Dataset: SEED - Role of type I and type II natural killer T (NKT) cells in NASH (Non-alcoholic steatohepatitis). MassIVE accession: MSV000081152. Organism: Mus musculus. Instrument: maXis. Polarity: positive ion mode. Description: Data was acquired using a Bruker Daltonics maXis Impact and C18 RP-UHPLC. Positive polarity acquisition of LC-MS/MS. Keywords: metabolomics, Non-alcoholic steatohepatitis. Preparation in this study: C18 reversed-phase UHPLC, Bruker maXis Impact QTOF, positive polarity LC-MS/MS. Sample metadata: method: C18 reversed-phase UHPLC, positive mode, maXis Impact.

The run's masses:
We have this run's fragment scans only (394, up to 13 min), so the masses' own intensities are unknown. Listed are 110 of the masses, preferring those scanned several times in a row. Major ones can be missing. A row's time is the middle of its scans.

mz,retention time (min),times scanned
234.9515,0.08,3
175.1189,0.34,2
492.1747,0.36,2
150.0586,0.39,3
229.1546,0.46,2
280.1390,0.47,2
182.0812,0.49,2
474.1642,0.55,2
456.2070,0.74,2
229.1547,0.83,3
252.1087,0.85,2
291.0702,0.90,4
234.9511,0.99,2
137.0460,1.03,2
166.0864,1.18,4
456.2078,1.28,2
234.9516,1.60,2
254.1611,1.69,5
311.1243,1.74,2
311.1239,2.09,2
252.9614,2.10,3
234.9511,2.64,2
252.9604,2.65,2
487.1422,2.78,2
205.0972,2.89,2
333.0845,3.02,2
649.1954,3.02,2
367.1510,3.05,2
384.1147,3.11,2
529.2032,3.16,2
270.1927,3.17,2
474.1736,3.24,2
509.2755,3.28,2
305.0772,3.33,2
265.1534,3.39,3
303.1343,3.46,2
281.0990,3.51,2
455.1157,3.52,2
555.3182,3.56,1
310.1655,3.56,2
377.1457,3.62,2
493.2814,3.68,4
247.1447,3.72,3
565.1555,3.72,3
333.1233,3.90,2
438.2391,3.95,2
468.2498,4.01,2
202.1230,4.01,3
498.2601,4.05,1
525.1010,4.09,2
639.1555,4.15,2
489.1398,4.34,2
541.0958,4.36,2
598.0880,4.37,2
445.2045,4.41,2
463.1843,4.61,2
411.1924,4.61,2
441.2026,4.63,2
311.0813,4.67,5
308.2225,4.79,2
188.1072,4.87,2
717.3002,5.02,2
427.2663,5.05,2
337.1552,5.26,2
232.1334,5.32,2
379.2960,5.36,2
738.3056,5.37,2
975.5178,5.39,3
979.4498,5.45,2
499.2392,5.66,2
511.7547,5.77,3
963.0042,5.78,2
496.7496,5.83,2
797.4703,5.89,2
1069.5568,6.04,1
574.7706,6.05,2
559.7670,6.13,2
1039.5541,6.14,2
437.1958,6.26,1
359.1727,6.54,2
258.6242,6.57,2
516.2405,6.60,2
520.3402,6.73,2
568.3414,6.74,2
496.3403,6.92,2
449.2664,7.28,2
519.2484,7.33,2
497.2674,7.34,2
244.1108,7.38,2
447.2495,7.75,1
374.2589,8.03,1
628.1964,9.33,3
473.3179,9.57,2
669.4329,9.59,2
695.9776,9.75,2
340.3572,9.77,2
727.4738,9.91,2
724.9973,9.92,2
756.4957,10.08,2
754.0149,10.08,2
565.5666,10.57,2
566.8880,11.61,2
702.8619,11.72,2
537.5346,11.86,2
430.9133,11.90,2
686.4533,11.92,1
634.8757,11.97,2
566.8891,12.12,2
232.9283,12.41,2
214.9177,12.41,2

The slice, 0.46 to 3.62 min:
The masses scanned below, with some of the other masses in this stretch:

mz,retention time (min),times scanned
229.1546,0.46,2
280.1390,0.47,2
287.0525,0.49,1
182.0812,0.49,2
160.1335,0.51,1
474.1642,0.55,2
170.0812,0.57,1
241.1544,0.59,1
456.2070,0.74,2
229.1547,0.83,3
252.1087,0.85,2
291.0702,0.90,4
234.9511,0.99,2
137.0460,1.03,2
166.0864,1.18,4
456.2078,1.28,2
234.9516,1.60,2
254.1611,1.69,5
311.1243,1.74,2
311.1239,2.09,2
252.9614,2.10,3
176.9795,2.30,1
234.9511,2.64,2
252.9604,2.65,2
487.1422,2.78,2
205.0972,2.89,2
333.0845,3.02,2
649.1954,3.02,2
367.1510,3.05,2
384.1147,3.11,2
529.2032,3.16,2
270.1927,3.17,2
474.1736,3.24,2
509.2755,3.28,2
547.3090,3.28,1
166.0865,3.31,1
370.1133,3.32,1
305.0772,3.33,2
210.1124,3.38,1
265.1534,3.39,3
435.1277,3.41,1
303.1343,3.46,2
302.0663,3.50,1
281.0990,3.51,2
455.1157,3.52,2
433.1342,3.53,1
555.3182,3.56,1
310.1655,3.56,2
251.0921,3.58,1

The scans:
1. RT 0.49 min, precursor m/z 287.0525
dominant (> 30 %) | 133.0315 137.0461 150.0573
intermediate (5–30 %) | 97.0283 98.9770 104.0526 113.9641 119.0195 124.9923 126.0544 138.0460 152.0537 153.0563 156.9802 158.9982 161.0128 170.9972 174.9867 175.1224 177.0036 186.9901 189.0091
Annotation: Fragments with one fitting formula: 137.0461 C5H5N4O+, 97.0283 C5H5O2+.

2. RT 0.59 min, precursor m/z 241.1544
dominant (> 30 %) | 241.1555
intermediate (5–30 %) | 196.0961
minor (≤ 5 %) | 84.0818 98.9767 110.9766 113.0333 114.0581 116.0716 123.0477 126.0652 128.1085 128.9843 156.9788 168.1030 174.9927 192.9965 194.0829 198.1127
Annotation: Composition C12H21N2O3+; not identified further. This scan alone may not settle the call.

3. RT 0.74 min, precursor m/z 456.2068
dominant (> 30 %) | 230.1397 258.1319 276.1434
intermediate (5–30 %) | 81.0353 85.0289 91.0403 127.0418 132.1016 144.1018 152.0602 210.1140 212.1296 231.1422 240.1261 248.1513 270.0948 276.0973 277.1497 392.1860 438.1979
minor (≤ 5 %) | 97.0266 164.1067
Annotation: Losses from the precursor: C6H12O6 to 276.1434, C12H20O10 to 132.1016. Fragments with one fitting formula: 144.1018 C7H14NO2+, 132.1016 C6H14NO2+, 85.0289 C4H5O2+.

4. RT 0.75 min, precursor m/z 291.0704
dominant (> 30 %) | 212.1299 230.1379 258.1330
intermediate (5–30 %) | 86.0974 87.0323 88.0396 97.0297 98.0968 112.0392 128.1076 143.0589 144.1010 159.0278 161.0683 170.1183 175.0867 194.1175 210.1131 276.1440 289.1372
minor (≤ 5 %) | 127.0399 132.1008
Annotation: Composition C10H12N4NaO5+; not identified further. Much of the strong signal is not assigned to this ion.

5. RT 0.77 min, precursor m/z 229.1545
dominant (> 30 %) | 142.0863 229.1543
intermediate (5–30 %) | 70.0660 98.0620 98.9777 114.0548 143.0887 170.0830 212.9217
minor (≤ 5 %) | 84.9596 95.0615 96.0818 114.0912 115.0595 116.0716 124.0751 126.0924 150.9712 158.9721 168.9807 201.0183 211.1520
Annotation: Composition C11H21N2O3+; not identified further. This scan alone may not settle the call.
Annotated peaks:
- 70.0660 C4H8N+ loss of C7H13NO3
- 114.0548 C5H8NO2+ loss of C6H13NO
- 114.0912 C6H12NO+ loss of C5H9NO2
- 116.0716 C5H10NO2+ loss of C6H11NO
- 124.0751 C7H10NO+ loss of C4H11NO2
- 142.0863 C7H12NO2+ loss of C4H9NO
- 229.1543 C11H21N2O3+ (precursor)
Ranked candidates for C11H20N2O3 [M]+:
- Tmap, CC(C(=O)N1CCCC1C(=O)[O-])[N+](C)(C)C 22%
- other 78%

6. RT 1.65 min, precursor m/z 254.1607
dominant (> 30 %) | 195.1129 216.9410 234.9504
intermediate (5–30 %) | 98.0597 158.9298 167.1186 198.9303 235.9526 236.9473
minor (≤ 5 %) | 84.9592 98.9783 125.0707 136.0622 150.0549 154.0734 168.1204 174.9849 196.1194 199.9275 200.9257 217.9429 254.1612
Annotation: Fragments with one fitting formula: 167.1186 C9H15N2O+.

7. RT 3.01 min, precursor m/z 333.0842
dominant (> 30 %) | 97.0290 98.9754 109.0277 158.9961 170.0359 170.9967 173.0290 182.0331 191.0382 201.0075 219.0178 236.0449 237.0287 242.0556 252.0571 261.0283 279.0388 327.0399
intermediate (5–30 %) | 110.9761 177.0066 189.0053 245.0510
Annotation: Fragments with one fitting formula: 97.0290 C5H5O2+.

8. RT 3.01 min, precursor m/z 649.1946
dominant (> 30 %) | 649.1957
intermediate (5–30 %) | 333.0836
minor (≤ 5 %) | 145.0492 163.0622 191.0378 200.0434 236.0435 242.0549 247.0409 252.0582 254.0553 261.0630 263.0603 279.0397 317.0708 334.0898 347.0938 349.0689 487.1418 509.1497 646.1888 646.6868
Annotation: Composition C25H38NaO18+; not identified further.

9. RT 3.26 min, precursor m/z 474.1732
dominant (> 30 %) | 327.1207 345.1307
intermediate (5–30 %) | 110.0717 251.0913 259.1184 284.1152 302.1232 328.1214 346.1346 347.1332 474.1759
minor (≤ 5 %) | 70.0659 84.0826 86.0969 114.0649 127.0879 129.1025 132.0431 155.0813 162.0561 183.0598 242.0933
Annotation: Likely Folinic acid, Nc1nc(=O)c2c([nH]1)NCC(CNc1ccc(C(=O)NC(CCC(=O)O)C(=O)O)cc1)N2C=O (C20H23N7O7, [M+H]+).
Annotated peaks:
- 86.0969 C5H12N+
- 110.0717 C5H8N3+
- 129.1025 C6H13N2O+
- 251.0913 C13H15O5+
- 284.1152 C14H14N5O2+ loss of C6H10N2O5
- 302.1232 C13H20NO7+ loss of C7H4N6
- 327.1207 C15H15N6O3+ from *C(=O)c1ccc(NCC2CNc3[nH]c(N)nc(=O)c3N2C=O)cc1
- 345.1307 C15H17N6O4+ loss of C5H7NO3
- 474.1759 C20H24N7O7+ (precursor)
Ranked candidates for C20H23N7O7 [M+H]+:
- Folinic acid, Nc1nc(=O)c2c([nH]1)NCC(CNc1ccc(C(=O)NC(CCC(=O)O)C(=O)O)cc1)N2C=O 72%
- CN1C(=O)c2nc(N)nc(=O)n2CC1CNc1ccc(C(=O)NC(CCC(=O)O)C(=O)O)cc1 5%
- 10-Formyltetrahydrofolate, Nc1nc2c(c(=O)[nH]1)NC(CN(C=O)c1ccc(C(=O)NC(CCC(=O)O)C(=O)O)cc1)CN2 3%
- other 20%

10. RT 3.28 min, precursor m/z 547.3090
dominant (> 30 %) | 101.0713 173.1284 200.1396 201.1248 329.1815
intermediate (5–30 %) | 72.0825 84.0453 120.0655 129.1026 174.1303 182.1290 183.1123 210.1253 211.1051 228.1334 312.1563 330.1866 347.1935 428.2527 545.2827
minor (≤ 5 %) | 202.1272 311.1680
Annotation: Likely formula C23H42N6O9 ([M+H]+, ion C23H43N6O9+). Class: Carboxylic acids and derivatives.
Annotated peaks:
- 84.0453 C4H6NO+
- 101.0713 C4H9N2O+
- 120.0655 C4H10NO3+
- 129.1026 C6H13N2O+
- 173.1284 C8H17N2O2+
- 182.1290 C9H16N3O+
- 183.1123 C9H15N2O2+
- 200.1396 C9H18N3O2+
- 228.1334 C8H16N6O2+•
- 311.1680 C9H23N6O6+
- 312.1563 C14H22N3O5+
- 347.1935 C14H27N4O6+
Ranked candidates for C23H42N6O9 [M+H]+:
- CC(C)C(NC(=O)C(CCC(N)=O)NC(=O)C(NC(=O)C(N)C(C)O)C(C)C)C(=O)NC(C(=O)O)C(C)O (in silico) 18%
- other 82%

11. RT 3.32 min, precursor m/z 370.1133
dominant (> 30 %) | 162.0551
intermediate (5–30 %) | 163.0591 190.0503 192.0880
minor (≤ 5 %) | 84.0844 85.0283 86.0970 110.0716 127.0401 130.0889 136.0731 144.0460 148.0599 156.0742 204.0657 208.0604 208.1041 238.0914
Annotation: Likely formula C16H19NO9 ([M+H]+, ion C16H20NO9+).
Annotated peaks:
- 127.0401 C6H7O3+
- 162.0551 C9H8NO2+
- 190.0503 C10H8NO3+ loss of C6H12O6
- 208.0604 C10H10NO4+ loss of C6H10O5

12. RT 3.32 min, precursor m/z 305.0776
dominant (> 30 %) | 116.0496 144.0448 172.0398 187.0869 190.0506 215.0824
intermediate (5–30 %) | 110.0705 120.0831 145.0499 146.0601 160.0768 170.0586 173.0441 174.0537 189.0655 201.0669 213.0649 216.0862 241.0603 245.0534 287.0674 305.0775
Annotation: Likely formula C14H12N2O6 ([M+H]+, ion C14H13N2O6+).
Annotated peaks:
- 116.0496 C8H6N+ loss of C6H7NO6
- 144.0448 C9H6NO+ loss of C5H7NO5
- 146.0601 C9H8NO+ loss of C5H5NO5
- 160.0768 C10H10NO+ loss of C4H3NO5
- 172.0398 C10H6NO2+ loss of C4H7NO4
- 187.0869 C11H11N2O+ loss of C3H2O5
- 189.0655 C10H9N2O2+ loss of C4H4O4
- 190.0506 C10H8NO3+ loss of C4H5NO3
- 201.0669 C11H9N2O2+ loss of C3H4O4
- 215.0824 C12H11N2O2+ loss of C2H2O4
- 241.0603 C13H9N2O3+ loss of CH2O2 + H2O
- 287.0674 C14H11N2O5+ loss of H2O
Ranked candidates for C14H12N2O6 [M+H]+:
- 2-(2-oxo-1,2-dihydroquinoline-4-carboxamido)succinic acid, O=C(O)CC(NC(=O)c1cc(O)nc2ccccc12)C(=O)O 30%
- other 70%

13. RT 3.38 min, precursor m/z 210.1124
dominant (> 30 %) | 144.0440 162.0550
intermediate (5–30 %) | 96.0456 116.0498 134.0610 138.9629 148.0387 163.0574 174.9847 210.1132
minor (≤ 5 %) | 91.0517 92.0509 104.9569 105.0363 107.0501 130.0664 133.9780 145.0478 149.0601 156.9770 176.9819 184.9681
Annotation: Tentative composition C11H16NO3+. This spectrum alone may not be enough to confirm it.
Annotated peaks:
- 116.0498 C8H6N+
- 134.0610 C8H8NO+ loss of C3H8O2
- 144.0440 C9H6NO+
- 148.0387 C8H6NO2+
- 149.0601 C9H9O2+ loss of C2H7NO
- 162.0550 C9H8NO2+
- 210.1132 C11H16NO3+ (precursor)

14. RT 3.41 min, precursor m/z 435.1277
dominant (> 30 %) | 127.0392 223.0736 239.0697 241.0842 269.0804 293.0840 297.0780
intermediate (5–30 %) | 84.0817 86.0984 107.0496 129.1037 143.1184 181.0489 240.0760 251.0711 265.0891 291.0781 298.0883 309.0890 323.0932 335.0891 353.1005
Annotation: Fragments with one fitting formula: 143.1184 C7H15N2O+, 127.0392 C6H7O3+, 107.0496 C7H7O+.

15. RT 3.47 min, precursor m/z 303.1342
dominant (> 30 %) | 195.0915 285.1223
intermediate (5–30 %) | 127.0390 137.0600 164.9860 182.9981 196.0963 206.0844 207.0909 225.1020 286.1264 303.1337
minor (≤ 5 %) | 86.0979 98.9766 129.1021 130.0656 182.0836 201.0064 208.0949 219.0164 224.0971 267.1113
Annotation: Tentatively Aspergillspin B, OCC(O)C(O)CC(O)c1nccc2c1[nH]c1ccccc12 (C16H18N2O4, [M+H]+). Class: Harmala alkaloids.
Annotated peaks:
- 127.0390 C6H7O3+ loss of C10H12N2O
- 130.0656 C9H8N+ loss of C7H11NO4
- 137.0600 C8H9O2+ loss of C8H10N2O2
- 195.0915 C13H11N2+ loss of C3H8O4
- 225.1020 C14H13N2O+ loss of C2H6O3
- 303.1337 C16H19N2O4+ (precursor)
Ranked candidates for C16H18N2O4 [M+H]+:
- Aspergillspin B, OCC(O)C(O)CC(O)c1nccc2c1[nH]c1ccccc12 60%
- other 40%

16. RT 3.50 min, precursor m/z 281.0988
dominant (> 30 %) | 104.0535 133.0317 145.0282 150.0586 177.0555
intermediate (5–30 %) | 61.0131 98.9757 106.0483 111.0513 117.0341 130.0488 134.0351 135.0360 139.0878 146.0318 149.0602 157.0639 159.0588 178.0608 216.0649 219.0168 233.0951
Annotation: [M+H]+ of C10H20N2O3S2; a weak lead is H-met-met-oh, CSCCC(N)C(=O)NC(CCSC)C(=O)O or something close to it.
Annotated peaks:
- 104.0535 C4H10NS+ loss of C6H11NO3S
- 117.0341 C8H5O+
- 133.0317 C5H9O2S+ loss of C5H12N2OS
- 139.0878 C7H11N2O+
- 145.0282 C9H5O2+
- 149.0602 C9H9O2+
- 150.0586 C5H12NO2S+ loss of C5H9NOS
- 159.0588 C6H11N2OS+ loss of C4H10O2S
- 233.0951 C9H17N2O3S+ loss of CH4S

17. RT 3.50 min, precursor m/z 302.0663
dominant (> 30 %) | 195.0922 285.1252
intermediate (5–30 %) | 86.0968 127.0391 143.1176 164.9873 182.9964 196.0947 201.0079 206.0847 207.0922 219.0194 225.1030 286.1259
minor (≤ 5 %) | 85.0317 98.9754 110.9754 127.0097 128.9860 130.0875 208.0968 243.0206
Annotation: Fragments with one fitting formula: 127.0391 C6H7O3+, 86.0968 C5H12N+.

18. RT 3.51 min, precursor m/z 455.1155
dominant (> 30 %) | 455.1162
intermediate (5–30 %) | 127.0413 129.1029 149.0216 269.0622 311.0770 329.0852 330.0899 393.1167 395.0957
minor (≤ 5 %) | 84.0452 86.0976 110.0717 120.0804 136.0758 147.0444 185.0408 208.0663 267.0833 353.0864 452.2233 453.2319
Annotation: Formula C17H17ClF2N8O3 ([M+H]+), rings plus double bonds: 12. No structure assigned.
Annotated peaks:
- 84.0452 C4H6NO+
- 120.0804 C8H10N+
- 127.0413 C4H4FN4+
- 129.1029 C6H13N2O+
- 136.0758 C8H10NO+
- 353.0864 C15H14ClF2N5O+•
- 393.1167 C16H16ClF2N8+ loss of CH2O3
- 395.0957 C15H14ClF2N8O+ loss of C2H4O2
- 455.1162 C17H18ClF2N8O3+ (precursor)

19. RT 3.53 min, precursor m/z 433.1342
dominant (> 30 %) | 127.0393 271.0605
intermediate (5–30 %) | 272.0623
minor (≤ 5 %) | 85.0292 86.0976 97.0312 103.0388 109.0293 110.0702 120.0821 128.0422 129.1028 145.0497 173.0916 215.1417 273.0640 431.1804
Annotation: Likely Licoagroside B, Cc1occc(=O)c1OC1OC(COC(=O)CC(C)(O)CC(=O)O)C(O)C(O)C1O or a close isomer (C18H24O12, [M+H]+).
Annotated peaks:
- 127.0393 C6H7O3+
- 271.0605 C15H11O5+
Ranked candidates for C18H24O12 [M+H]+:
- Licoagroside B, Cc1occc(=O)c1OC1OC(COC(=O)CC(C)(O)CC(=O)O)C(O)C(O)C1O 39%
- other 61%

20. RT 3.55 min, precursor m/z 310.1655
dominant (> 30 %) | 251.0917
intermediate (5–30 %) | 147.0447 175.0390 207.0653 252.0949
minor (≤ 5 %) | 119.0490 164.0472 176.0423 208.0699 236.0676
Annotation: [M]+, C16H24NO5, COc1cc(C=CC(=O)OCC[N+](C)(C)C)cc(OC)c1O, Sinapine [level 2].
Annotated peaks:
- 119.0490 C8H7O+ loss of C8H17NO4
- 147.0447 C9H7O2+ coumaroyl acylium
- 207.0653 C11H11O4+ from *C(=O)C=Cc1cc(OC)c(O)c(OC)c1
- 251.0917 C13H15O5+ from *CCOC(=O)C=Cc1cc(OC)c(O)c(OC)c1

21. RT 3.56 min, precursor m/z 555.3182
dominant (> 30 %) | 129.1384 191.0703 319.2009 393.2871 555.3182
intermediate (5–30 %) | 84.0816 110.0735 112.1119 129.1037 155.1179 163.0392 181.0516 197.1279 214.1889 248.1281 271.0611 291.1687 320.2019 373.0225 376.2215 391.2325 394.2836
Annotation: Likely formula C30H42N4O6 ([M+H]+, ion C30H43N4O6+).
Annotated peaks:
- 84.0816 C5H10N+
- 112.1119 C7H14N+
- 129.1384 C7H17N2+
- 155.1179 C8H15N2O+
- 163.0392 C9H7O3+
- 191.0703 C11H11O3+
- 197.1279 C10H17N2O2+
- 248.1281 C14H18NO3+
- 393.2871 C21H37N4O3+ loss of C9H6O3
- 394.2836 C22H38N2O4+•
- 555.3182 C30H43N4O6+ (precursor)

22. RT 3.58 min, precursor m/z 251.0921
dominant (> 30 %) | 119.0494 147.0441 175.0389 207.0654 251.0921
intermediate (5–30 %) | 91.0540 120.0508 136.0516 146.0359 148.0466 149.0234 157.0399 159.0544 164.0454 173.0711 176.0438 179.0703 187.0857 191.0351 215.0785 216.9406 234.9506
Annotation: Composition C13H15O5+; not identified further.
Annotated peaks:
- 91.0540 C7H7+ loss of C6H8O5
- 119.0494 C8H7O+ loss of C5H8O4
- 147.0441 C9H7O2+ loss of C4H8O3
- 149.0234 C8H5O3+ loss of C5H10O2
- 175.0389 C10H7O3+ loss of C3H8O2
- 179.0703 C10H11O3+ loss of C3H4O2
- 191.0351 C10H7O4+ loss of C3H8O
- 207.0654 C11H11O4+ loss of C2H4O
- 251.0921 C13H15O5+ (precursor)

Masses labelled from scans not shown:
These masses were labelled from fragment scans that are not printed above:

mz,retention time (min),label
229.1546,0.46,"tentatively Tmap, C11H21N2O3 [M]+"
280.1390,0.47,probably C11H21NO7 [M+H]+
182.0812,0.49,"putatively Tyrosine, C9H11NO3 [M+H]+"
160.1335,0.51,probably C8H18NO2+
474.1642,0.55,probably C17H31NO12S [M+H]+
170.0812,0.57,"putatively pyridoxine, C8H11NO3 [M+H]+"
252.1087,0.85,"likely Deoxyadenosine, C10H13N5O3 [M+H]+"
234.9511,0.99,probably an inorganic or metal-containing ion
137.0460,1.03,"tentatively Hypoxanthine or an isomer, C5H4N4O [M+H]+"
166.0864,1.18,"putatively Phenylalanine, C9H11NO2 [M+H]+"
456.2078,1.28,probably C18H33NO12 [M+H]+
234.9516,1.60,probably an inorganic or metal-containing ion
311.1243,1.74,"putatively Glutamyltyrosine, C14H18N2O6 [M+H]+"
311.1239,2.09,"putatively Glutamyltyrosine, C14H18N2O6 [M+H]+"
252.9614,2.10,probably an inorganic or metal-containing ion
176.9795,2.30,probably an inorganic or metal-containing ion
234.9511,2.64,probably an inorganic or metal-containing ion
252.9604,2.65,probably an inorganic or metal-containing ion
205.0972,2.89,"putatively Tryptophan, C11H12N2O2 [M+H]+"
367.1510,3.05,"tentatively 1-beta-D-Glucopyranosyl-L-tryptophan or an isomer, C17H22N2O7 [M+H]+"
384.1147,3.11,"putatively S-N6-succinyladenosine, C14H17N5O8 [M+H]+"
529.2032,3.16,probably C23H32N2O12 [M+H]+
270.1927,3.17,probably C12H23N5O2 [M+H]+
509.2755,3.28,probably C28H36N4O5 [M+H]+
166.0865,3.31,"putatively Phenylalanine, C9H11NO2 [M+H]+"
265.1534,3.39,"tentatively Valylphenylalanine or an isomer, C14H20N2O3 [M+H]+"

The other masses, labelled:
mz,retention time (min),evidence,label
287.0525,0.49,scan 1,unknown
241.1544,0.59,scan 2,probably C12H21N2O3+
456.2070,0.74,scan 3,unknown
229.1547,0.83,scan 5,probably C11H21N2O3+
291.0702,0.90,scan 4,probably C10H12N4NaO5+ (the spectrum may be mixed)
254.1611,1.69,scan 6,unknown
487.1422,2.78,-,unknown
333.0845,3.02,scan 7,unknown
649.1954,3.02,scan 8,probably C25H38NaO18+
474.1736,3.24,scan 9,"likely Folinic acid, C20H23N7O7 [M+H]+"
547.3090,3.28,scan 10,probably C23H42N6O9 [M+H]+
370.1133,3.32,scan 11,probably C16H19NO9 [M+H]+
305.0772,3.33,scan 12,probably C14H12N2O6 [M+H]+
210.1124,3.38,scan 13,tentatively C11H16NO3+
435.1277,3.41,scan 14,unknown
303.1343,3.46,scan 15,"tentatively Aspergillspin B, C16H18N2O4 [M+H]+"
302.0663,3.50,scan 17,unknown
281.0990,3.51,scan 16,"tentatively H-met-met-oh or an isomer, C10H20N2O3S2 [M+H]+"
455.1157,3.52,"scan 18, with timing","probably C17H17ClF2N8O3 [M+H]+, though it may just be [M+Na]+ of the molecule that gives 433.1342 (likely Licoagroside B or an isomer)"
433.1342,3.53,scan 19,"likely Licoagroside B or an isomer, C18H24O12 [M+H]+"
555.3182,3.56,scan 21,probably C30H42N4O6 [M+H]+
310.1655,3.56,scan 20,"putatively Sinapine, C16H24NO5 [M]+"
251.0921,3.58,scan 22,C13H15O5+